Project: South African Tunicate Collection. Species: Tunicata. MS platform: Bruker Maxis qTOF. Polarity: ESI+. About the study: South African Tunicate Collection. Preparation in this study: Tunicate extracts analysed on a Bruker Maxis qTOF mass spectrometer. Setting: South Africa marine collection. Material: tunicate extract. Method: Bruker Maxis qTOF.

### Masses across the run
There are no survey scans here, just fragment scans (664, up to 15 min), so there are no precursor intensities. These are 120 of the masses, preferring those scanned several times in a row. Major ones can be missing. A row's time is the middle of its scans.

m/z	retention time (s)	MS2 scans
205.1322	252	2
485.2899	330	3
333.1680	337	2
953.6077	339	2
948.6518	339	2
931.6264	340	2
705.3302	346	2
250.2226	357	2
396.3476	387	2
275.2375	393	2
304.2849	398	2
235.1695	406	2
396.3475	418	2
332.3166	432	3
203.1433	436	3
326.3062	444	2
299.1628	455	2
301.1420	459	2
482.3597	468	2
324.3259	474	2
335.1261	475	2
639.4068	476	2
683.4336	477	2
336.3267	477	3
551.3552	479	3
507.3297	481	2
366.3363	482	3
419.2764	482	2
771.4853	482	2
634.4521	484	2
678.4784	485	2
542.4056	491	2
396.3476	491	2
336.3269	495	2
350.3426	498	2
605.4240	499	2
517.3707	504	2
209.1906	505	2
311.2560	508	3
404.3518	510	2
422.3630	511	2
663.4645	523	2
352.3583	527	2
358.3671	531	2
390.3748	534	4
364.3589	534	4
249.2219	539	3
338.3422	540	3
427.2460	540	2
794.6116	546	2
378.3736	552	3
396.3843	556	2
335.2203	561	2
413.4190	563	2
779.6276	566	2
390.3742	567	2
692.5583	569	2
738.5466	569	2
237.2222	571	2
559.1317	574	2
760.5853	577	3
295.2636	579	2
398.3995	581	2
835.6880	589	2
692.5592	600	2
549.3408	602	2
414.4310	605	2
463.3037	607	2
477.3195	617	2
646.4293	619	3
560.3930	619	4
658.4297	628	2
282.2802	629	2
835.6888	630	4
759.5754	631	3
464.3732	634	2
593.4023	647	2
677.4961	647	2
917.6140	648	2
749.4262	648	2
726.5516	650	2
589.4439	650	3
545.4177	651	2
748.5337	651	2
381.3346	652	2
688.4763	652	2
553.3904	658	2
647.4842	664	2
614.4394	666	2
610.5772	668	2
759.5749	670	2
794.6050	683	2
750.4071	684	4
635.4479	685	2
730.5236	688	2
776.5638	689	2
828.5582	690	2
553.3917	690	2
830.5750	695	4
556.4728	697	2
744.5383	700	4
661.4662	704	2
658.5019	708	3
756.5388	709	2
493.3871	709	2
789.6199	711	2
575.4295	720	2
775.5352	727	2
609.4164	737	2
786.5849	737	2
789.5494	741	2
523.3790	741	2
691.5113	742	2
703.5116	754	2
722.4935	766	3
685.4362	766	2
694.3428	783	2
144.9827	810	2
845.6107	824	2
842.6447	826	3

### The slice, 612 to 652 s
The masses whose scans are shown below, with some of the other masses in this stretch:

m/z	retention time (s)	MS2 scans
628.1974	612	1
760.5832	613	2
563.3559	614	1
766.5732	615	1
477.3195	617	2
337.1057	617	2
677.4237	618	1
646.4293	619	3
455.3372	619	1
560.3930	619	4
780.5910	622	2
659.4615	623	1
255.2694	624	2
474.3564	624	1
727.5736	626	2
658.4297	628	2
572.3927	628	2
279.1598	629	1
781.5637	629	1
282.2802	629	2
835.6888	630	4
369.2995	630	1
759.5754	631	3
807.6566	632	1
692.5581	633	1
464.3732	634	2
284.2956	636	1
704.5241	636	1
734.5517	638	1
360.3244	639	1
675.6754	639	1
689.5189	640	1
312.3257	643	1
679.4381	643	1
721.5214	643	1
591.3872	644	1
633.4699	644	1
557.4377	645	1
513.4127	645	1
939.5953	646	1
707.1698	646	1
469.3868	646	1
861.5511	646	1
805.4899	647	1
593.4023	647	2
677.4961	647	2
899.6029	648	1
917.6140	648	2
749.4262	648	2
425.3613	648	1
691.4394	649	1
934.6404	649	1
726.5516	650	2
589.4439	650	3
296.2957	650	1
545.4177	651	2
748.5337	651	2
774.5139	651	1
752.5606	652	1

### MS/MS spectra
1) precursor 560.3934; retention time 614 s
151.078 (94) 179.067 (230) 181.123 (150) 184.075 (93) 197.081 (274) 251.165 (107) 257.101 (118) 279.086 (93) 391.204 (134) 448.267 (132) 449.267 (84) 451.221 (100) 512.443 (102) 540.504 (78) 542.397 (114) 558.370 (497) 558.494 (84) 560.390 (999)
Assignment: Tentative composition C31H55NNaO6+. Estimated probability 0.59.
Annotated peaks: 560.390: C31H55NNaO6+ (precursor); 448.267: C23H39NNaO6+; 251.165: C15H23O3+; 197.081: C10H13O4+; 181.123: C11H17O2+; 179.067: C8H12NaO3+

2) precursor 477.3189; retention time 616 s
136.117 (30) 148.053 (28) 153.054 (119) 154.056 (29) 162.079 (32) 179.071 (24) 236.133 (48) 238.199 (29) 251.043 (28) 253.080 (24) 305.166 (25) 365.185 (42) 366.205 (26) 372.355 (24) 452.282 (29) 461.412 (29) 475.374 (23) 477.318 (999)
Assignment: Tentative composition C26H46NaO6+. This scan alone may not settle the call.

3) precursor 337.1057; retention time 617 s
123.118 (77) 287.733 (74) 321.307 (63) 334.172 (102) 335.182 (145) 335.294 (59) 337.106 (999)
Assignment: Tentative composition C20H17O5+. May be an in-source fragment.

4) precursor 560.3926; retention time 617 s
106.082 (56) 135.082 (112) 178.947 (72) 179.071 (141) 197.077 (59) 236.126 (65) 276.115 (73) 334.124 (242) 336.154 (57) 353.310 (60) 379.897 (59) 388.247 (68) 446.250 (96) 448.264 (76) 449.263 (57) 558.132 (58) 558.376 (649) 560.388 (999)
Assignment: Tentative composition C31H55NNaO6+. This scan alone may not settle the call.

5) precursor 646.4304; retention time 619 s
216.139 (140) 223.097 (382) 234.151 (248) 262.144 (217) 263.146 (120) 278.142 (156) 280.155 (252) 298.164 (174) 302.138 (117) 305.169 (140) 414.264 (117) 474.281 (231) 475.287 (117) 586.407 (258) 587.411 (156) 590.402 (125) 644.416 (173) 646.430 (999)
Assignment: Tentative composition C35H61NNaO8+. This scan alone may not settle the call. Estimated probability 0.75.
Annotated peaks: 646.430: C35H61NNaO8+ (precursor); 586.407: C33H57NNaO6+ (C2H4O2 lost); 474.281: C25H41NNaO6+; 414.264: C23H37NNaO4+; 280.155: C15H22NO4+; 262.144: C15H20NO3+; 234.151: C14H20NO2+; 223.097: C12H15O4+; 216.139: C14H18NO+

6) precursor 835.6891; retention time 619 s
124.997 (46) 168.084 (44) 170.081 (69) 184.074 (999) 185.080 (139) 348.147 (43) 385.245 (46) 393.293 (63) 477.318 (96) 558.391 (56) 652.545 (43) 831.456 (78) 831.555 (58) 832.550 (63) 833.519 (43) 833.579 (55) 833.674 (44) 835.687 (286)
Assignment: The ion is C46H96N2O8P+. Estimated probability 0.98. Likely class: Glycerophospholipids.
Annotated peaks: 835.687: C46H96N2O8P+ (precursor); 385.245: C16H38N2O6P+; 184.074: C5H15NO4P+; 170.081: C8H12NO3+

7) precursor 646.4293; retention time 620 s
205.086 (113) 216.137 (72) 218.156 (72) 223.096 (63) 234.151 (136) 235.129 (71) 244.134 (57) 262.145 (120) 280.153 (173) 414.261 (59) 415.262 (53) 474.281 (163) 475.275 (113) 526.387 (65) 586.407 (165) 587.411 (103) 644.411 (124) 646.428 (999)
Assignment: Ion C35H61NNaO8+, likely [M+Na]+ of C35H61NO8; structure open. This scan alone may not settle the call. Estimated probability 0.70.
Annotated peaks: 646.428: C35H61NNaO8+ (precursor); 586.407: C33H57NNaO6+ (C2H4O2 lost); 474.281: C25H41NNaO6+; 414.261: C23H37NNaO4+; 262.145: C15H20NO3+; 244.134: C15H18NO2+; 234.151: C14H20NO2+; 218.156: C14H20NO+; 205.086: C12H13O3+

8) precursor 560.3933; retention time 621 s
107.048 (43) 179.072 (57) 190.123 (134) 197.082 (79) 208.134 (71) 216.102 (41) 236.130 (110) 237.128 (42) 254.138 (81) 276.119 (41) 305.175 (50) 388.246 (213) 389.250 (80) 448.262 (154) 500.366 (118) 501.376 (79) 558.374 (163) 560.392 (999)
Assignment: Ion C31H55NNaO6+, likely [M+Na]+ of C31H55NO6; structure open. Estimated probability 0.75.
Annotated peaks: 560.392: C31H55NNaO6+ (precursor); 388.246: C21H35NNaO4+; 276.119: C13H19NNaO4+; 237.128: C17H17O+; 236.130: C13H18NO3+; 216.102: C13H14NO2+; 208.134: C12H18NO2+; 197.082: C10H13O4+; 190.123: C12H16NO+; 107.048: C5H8NaO+

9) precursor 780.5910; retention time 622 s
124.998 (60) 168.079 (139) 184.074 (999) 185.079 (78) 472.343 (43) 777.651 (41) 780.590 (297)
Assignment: The ion is C45H83NO7P+. Estimated probability 0.96. Likely class: Glycerophospholipids.
Annotated peaks: 780.590: C45H83NO7P+ (precursor); 184.074: C5H15NO4P+; 168.079: C5H15NO3P+

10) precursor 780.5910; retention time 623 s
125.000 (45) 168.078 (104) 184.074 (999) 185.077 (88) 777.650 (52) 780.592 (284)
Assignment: The ion is C45H83NO7P+. Estimated probability 0.96. Likely class: Glycerophospholipids.
Annotated peaks: 780.592: C45H83NO7P+ (precursor); 184.074: C5H15NO4P+; 168.078: C5H15NO3P+; 125.000: C2H6O4P+

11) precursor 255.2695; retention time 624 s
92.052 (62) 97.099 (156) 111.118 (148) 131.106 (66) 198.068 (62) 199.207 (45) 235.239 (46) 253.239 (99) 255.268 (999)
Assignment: The ion is C17H35O+. This scan alone may not settle the call.

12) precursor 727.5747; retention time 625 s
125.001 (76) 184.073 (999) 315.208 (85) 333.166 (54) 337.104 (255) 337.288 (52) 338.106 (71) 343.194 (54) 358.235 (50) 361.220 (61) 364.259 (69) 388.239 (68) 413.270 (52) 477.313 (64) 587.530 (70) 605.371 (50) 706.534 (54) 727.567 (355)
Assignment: Ion C41H80N2O6P+, likely [M+H]+ of C41H79N2O6P; structure open. Estimated probability 0.78. Likely class: Sphingolipids.
Annotated peaks: 477.313: C23H46N2O6P+; 358.235: C15H37NO6P+; 184.073: C5H15NO4P+; 125.001: C2H6O4P+

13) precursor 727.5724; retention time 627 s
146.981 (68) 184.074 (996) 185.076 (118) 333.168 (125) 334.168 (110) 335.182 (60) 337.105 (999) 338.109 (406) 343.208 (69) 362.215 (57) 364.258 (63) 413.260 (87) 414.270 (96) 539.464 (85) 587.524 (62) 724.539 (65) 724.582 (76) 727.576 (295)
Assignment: Tentative composition C41H80N2O6P+.

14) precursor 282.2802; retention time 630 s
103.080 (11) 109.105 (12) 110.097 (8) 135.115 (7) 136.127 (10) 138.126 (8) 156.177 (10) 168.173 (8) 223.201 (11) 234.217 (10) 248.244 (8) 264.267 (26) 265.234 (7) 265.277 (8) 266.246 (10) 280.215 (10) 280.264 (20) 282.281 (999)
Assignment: Tentative composition C18H36NO+.

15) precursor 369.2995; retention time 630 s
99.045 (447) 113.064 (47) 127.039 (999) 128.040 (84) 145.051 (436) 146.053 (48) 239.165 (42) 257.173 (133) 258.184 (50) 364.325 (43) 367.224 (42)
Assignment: Ion C22H41O4+, likely [M+H]+ of C22H40O4; structure open. Estimated probability 0.94. Likely class: Fatty Acyls.
Annotated peaks: 257.173: C14H25O4+; 239.165: C14H23O3+; 145.051: C6H9O4+; 127.039: C6H7O3+; 99.045: C5H7O2+

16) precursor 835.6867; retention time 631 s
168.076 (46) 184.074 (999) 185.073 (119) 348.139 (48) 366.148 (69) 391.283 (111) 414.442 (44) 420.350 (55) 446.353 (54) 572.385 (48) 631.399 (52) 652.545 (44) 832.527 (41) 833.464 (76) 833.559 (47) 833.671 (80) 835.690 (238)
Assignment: Tentative composition C46H96N2O8P+. Estimated probability 0.72.
Annotated peaks: 835.690: C46H96N2O8P+ (precursor); 420.350: C26H46NO3+; 184.074: C5H15NO4P+

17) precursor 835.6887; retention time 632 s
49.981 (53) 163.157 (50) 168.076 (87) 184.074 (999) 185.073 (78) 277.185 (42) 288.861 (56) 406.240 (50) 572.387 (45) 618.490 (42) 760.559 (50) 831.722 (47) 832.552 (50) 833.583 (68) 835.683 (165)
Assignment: Tentative composition C46H96N2O8P+. Estimated probability 0.79.
Annotated peaks: 835.683: C46H96N2O8P+ (precursor); 184.074: C5H15NO4P+

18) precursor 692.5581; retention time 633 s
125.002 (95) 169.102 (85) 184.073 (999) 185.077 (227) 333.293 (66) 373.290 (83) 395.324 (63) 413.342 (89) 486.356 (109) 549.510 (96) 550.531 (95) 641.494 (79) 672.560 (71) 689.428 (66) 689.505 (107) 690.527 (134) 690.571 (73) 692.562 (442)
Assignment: ether phosphatidylcholine; PC O-30:0; C38H78NO7P; [M+H]+. Sum composition; the individual chains are not resolved.
Annotated peaks: 692.562: C38H79NO7P+ (precursor); 486.356: C23H53NO7P+; 184.073: C5H15NO4P+; 169.102: C13H13+

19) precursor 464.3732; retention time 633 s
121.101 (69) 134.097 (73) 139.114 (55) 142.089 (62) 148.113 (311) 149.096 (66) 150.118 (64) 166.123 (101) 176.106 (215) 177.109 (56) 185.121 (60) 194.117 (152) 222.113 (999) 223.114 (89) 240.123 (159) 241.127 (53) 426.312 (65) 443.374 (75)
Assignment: The ion is C28H50NO4+. Estimated probability 0.93. Likely class: Fatty Acyls.
Annotated peaks: 240.123: C12H18NO4+; 222.113: C12H16NO3+; 194.117: C11H16NO2+; 176.106: C11H14NO+; 166.123: C10H16NO+; 149.096: C10H13O+; 148.113: C10H14N+; 134.097: C9H12N+; 121.101: C9H13+

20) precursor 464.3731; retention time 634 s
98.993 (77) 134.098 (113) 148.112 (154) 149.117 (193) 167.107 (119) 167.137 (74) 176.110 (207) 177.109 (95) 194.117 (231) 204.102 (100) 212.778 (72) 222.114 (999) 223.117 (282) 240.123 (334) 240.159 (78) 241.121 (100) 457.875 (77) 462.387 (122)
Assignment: The ion is C28H50NO4+. Estimated probability 0.93. Likely class: Fatty Acyls.
Annotated peaks: 241.121: C16H17O2+; 240.159: C13H22NO3+; 240.123: C12H18NO4+; 222.114: C12H16NO3+; 204.102: C12H14NO2+; 194.117: C11H16NO2+; 167.107: C10H15O2+; 149.117: C7H17O3+; 148.112: C10H14N+

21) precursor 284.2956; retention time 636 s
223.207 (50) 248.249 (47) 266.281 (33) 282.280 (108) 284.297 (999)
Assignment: The ion is C18H38NO+.

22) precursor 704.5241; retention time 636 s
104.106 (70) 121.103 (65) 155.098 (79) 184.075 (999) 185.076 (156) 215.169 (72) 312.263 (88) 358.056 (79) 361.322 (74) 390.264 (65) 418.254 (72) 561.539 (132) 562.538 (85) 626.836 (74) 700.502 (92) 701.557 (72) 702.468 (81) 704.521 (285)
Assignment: phosphatidylcholine; PC 30:1; C38H74NO8P; [M+H]+.

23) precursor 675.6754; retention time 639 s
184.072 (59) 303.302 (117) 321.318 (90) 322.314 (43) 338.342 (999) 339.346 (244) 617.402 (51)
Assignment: The ion is C44H87N2O2+. Estimated probability 0.99. Likely class: Fatty Acyls.
Annotated peaks: 338.342: C22H44NO+; 321.318: C22H41O+; 303.302: C17H39N2O2+

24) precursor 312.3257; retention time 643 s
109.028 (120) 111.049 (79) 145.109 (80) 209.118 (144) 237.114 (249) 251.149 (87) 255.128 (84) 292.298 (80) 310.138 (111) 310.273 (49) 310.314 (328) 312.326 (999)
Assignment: Tentative composition C20H42NO+.

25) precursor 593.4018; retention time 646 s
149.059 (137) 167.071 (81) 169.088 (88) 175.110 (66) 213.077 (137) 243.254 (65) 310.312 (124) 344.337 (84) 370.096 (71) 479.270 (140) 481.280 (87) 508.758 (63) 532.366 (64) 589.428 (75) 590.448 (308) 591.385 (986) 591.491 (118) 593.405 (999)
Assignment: Tentative composition C32H58NaO8+. This scan alone may not settle the call.

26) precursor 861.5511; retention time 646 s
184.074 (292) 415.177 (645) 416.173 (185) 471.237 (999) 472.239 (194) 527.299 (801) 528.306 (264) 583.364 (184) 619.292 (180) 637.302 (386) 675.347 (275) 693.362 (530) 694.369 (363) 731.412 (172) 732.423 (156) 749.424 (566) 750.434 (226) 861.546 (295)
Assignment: No annotation.

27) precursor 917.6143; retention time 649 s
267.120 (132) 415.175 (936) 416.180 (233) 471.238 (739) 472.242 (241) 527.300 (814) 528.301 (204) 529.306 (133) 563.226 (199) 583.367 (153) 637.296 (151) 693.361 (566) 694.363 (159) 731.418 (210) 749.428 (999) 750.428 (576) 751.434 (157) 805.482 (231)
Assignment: Tentatively CC(C)(C)c1cc(CCC(=O)OCC(CO)(COC(=O)CCc2cc(C(C)(C)C)c(O)c(C(C)(C)C)c2)COC(=O)CCc2cc(C(C)(C)C)c(O)c(C(C)(C)C)c2)cc(C(C)(C)C)c1O (C56H84O10, [M+H]+). Estimated probability 0.66.
Candidates for C56H84O10 [M+H]+, with the chance of each: CC(C)(C)c1cc(CCC(=O)OCC(CO)(COC(=O)CCc2cc(C(C)(C)C)c(O)c(C(C)(C)C)c2)COC(=O)CCc2cc(C(C)(C)C)c(O)c(C(C)(C)C)c2)cc(C(C)(C)C)c1O (0.66); other (0.34)
Annotated peaks: 749.428: C44H61O10+; 731.418: C44H59O9+; 693.361: C40H53O10+; 583.367: C35H51O7+; 563.226: C32H35O9+; 527.300: C31H43O7+; 471.238: C27H35O7+; 415.175: C23H27O7+

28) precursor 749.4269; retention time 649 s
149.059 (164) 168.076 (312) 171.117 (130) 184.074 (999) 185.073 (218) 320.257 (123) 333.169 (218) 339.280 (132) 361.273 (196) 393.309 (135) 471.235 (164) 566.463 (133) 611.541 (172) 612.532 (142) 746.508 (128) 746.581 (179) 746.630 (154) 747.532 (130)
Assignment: By mass alone: 171.117 C13H15+.

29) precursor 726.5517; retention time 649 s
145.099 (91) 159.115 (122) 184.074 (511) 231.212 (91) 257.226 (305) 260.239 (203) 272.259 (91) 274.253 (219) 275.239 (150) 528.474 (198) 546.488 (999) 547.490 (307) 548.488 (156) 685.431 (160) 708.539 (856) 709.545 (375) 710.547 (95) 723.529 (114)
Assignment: Neutral losses: H2O to 708.539, C6H12O6 to 546.488. Ranked ion formulas (unconfirmed): C41H76NO9+, score 0.80. If right, neutral C41H75NO9, [M+H]+. Under C41H76NO9+: peaks explained: 708.539 C41H74NO8+, 546.488 C35H64NO3+, 275.239 C19H31O+, 274.253 C19H32N+, 272.259 C16H34NO2+, 260.239 C18H30N+, 257.226 C19H29+, 231.212 C17H27+.

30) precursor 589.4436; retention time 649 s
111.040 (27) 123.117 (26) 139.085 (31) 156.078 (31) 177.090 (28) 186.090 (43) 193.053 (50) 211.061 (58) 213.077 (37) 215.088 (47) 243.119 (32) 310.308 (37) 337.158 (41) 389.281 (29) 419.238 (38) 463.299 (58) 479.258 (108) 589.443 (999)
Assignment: By mass alone: 123.117 C9H15+.

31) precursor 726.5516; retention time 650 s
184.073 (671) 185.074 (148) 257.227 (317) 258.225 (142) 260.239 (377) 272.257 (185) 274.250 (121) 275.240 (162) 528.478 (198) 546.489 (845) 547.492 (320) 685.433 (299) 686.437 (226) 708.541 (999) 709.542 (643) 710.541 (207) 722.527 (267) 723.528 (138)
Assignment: Neutral losses: H2O to 708.541, C6H12O6 to 546.489.

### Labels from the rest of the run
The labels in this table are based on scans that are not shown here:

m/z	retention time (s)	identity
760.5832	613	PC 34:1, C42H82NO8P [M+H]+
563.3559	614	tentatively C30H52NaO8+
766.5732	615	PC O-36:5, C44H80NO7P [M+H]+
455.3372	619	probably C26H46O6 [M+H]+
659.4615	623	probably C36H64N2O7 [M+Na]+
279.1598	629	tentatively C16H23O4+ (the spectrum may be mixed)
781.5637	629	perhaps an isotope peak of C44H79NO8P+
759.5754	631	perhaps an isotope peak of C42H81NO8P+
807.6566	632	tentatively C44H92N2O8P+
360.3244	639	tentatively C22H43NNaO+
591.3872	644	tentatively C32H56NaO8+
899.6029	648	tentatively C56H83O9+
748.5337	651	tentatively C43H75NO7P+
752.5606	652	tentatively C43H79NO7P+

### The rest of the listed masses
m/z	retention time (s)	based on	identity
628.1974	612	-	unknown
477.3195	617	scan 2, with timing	probably [M+Na]+ of the molecule that gives 455.3372 (C26H46O6)
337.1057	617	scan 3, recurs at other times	tentatively C20H17O5+ (perhaps background, or a peak's tail)
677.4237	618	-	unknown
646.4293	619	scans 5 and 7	probably C35H61NO8 [M+Na]+
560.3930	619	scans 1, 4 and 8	probably C31H55NO6 [M+Na]+
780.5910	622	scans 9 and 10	C45H83NO7P+
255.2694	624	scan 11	probably C17H35O+
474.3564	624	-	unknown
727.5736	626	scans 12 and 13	probably C41H79N2O6P [M+H]+
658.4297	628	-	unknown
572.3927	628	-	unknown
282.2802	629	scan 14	tentatively C18H36NO+
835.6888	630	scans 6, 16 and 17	C46H96N2O8P+
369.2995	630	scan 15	probably C22H40O4 [M+H]+
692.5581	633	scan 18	PC O-30:0, C38H78NO7P [M+H]+
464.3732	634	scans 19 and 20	C28H50NO4+
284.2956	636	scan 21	probably C18H38NO+
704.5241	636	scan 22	PC 30:1, C38H74NO8P [M+H]+
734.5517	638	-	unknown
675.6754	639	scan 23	C44H87N2O2+
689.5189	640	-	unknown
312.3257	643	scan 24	tentatively C20H42NO+
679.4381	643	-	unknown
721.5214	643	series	probably a PEG-type polymer or detergent, in a series with steps of C2H4O
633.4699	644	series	probably a PEG-type polymer or detergent, in a series with steps of C2H4O
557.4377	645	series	probably a PEG-type polymer or detergent, in a series with steps of C2H4O
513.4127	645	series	probably a PEG-type polymer or detergent, in a series with steps of C2H4O
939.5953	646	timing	probably [M+Na]+ of the molecule that gives 917.6140 (C56H84O10), usually a lab contaminant
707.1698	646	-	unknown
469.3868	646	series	probably a PEG-type polymer or detergent, in a series with steps of C2H4O
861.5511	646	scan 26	unknown
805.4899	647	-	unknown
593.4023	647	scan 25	tentatively C32H58NaO8+
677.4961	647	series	probably a PEG-type polymer or detergent, in a series with steps of C2H4O
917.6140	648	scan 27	tentatively CC(C)(C)c1cc(CCC(=O)OCC(CO)(COC(=O)CCc2cc(C(C)(C)C)c(O)c(C(C)(C)C)c2)COC(=O)CCc2cc(C(C)(C)C)c(O)c(C(C)(C)C)c2)cc(C(C)(C)C)c1O, C56H84O10 [M+H]+, usually a lab contaminant
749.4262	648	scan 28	unknown
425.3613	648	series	probably a PEG-type polymer or detergent, in a series with steps of C2H4O
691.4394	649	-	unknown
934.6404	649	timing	probably [M+NH4]+ of the molecule that gives 917.6140 (C56H84O10), usually a lab contaminant
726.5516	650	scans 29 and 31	unknown
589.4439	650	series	probably a PEG-type polymer or detergent, in a series with steps of C2H4O
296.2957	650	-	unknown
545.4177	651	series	probably a PEG-type polymer or detergent, in a series with steps of C2H4O
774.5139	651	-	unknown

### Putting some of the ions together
- At 619 s, 2 masses probably come from one molecule, C26H46O6: 455.3372 [M+H]+ and 477.3195 [M+Na]+.
- At 648 s, 3 masses probably come from one molecule, tentatively CC(C)(C)c1cc(CCC(=O)OCC(CO)(COC(=O)CCc2cc(C(C)(C)C)c(O)c(C(C)(C)C)c2)COC(=O)CCc2cc(C(C)(C)C)c(O)c(C(C)(C)C)c2)cc(C(C)(C)C)c1O (C56H84O10), usually a lab contaminant: 917.6140 [M+H]+, 939.5953 [M+Na]+ and 934.6404 [M+NH4]+.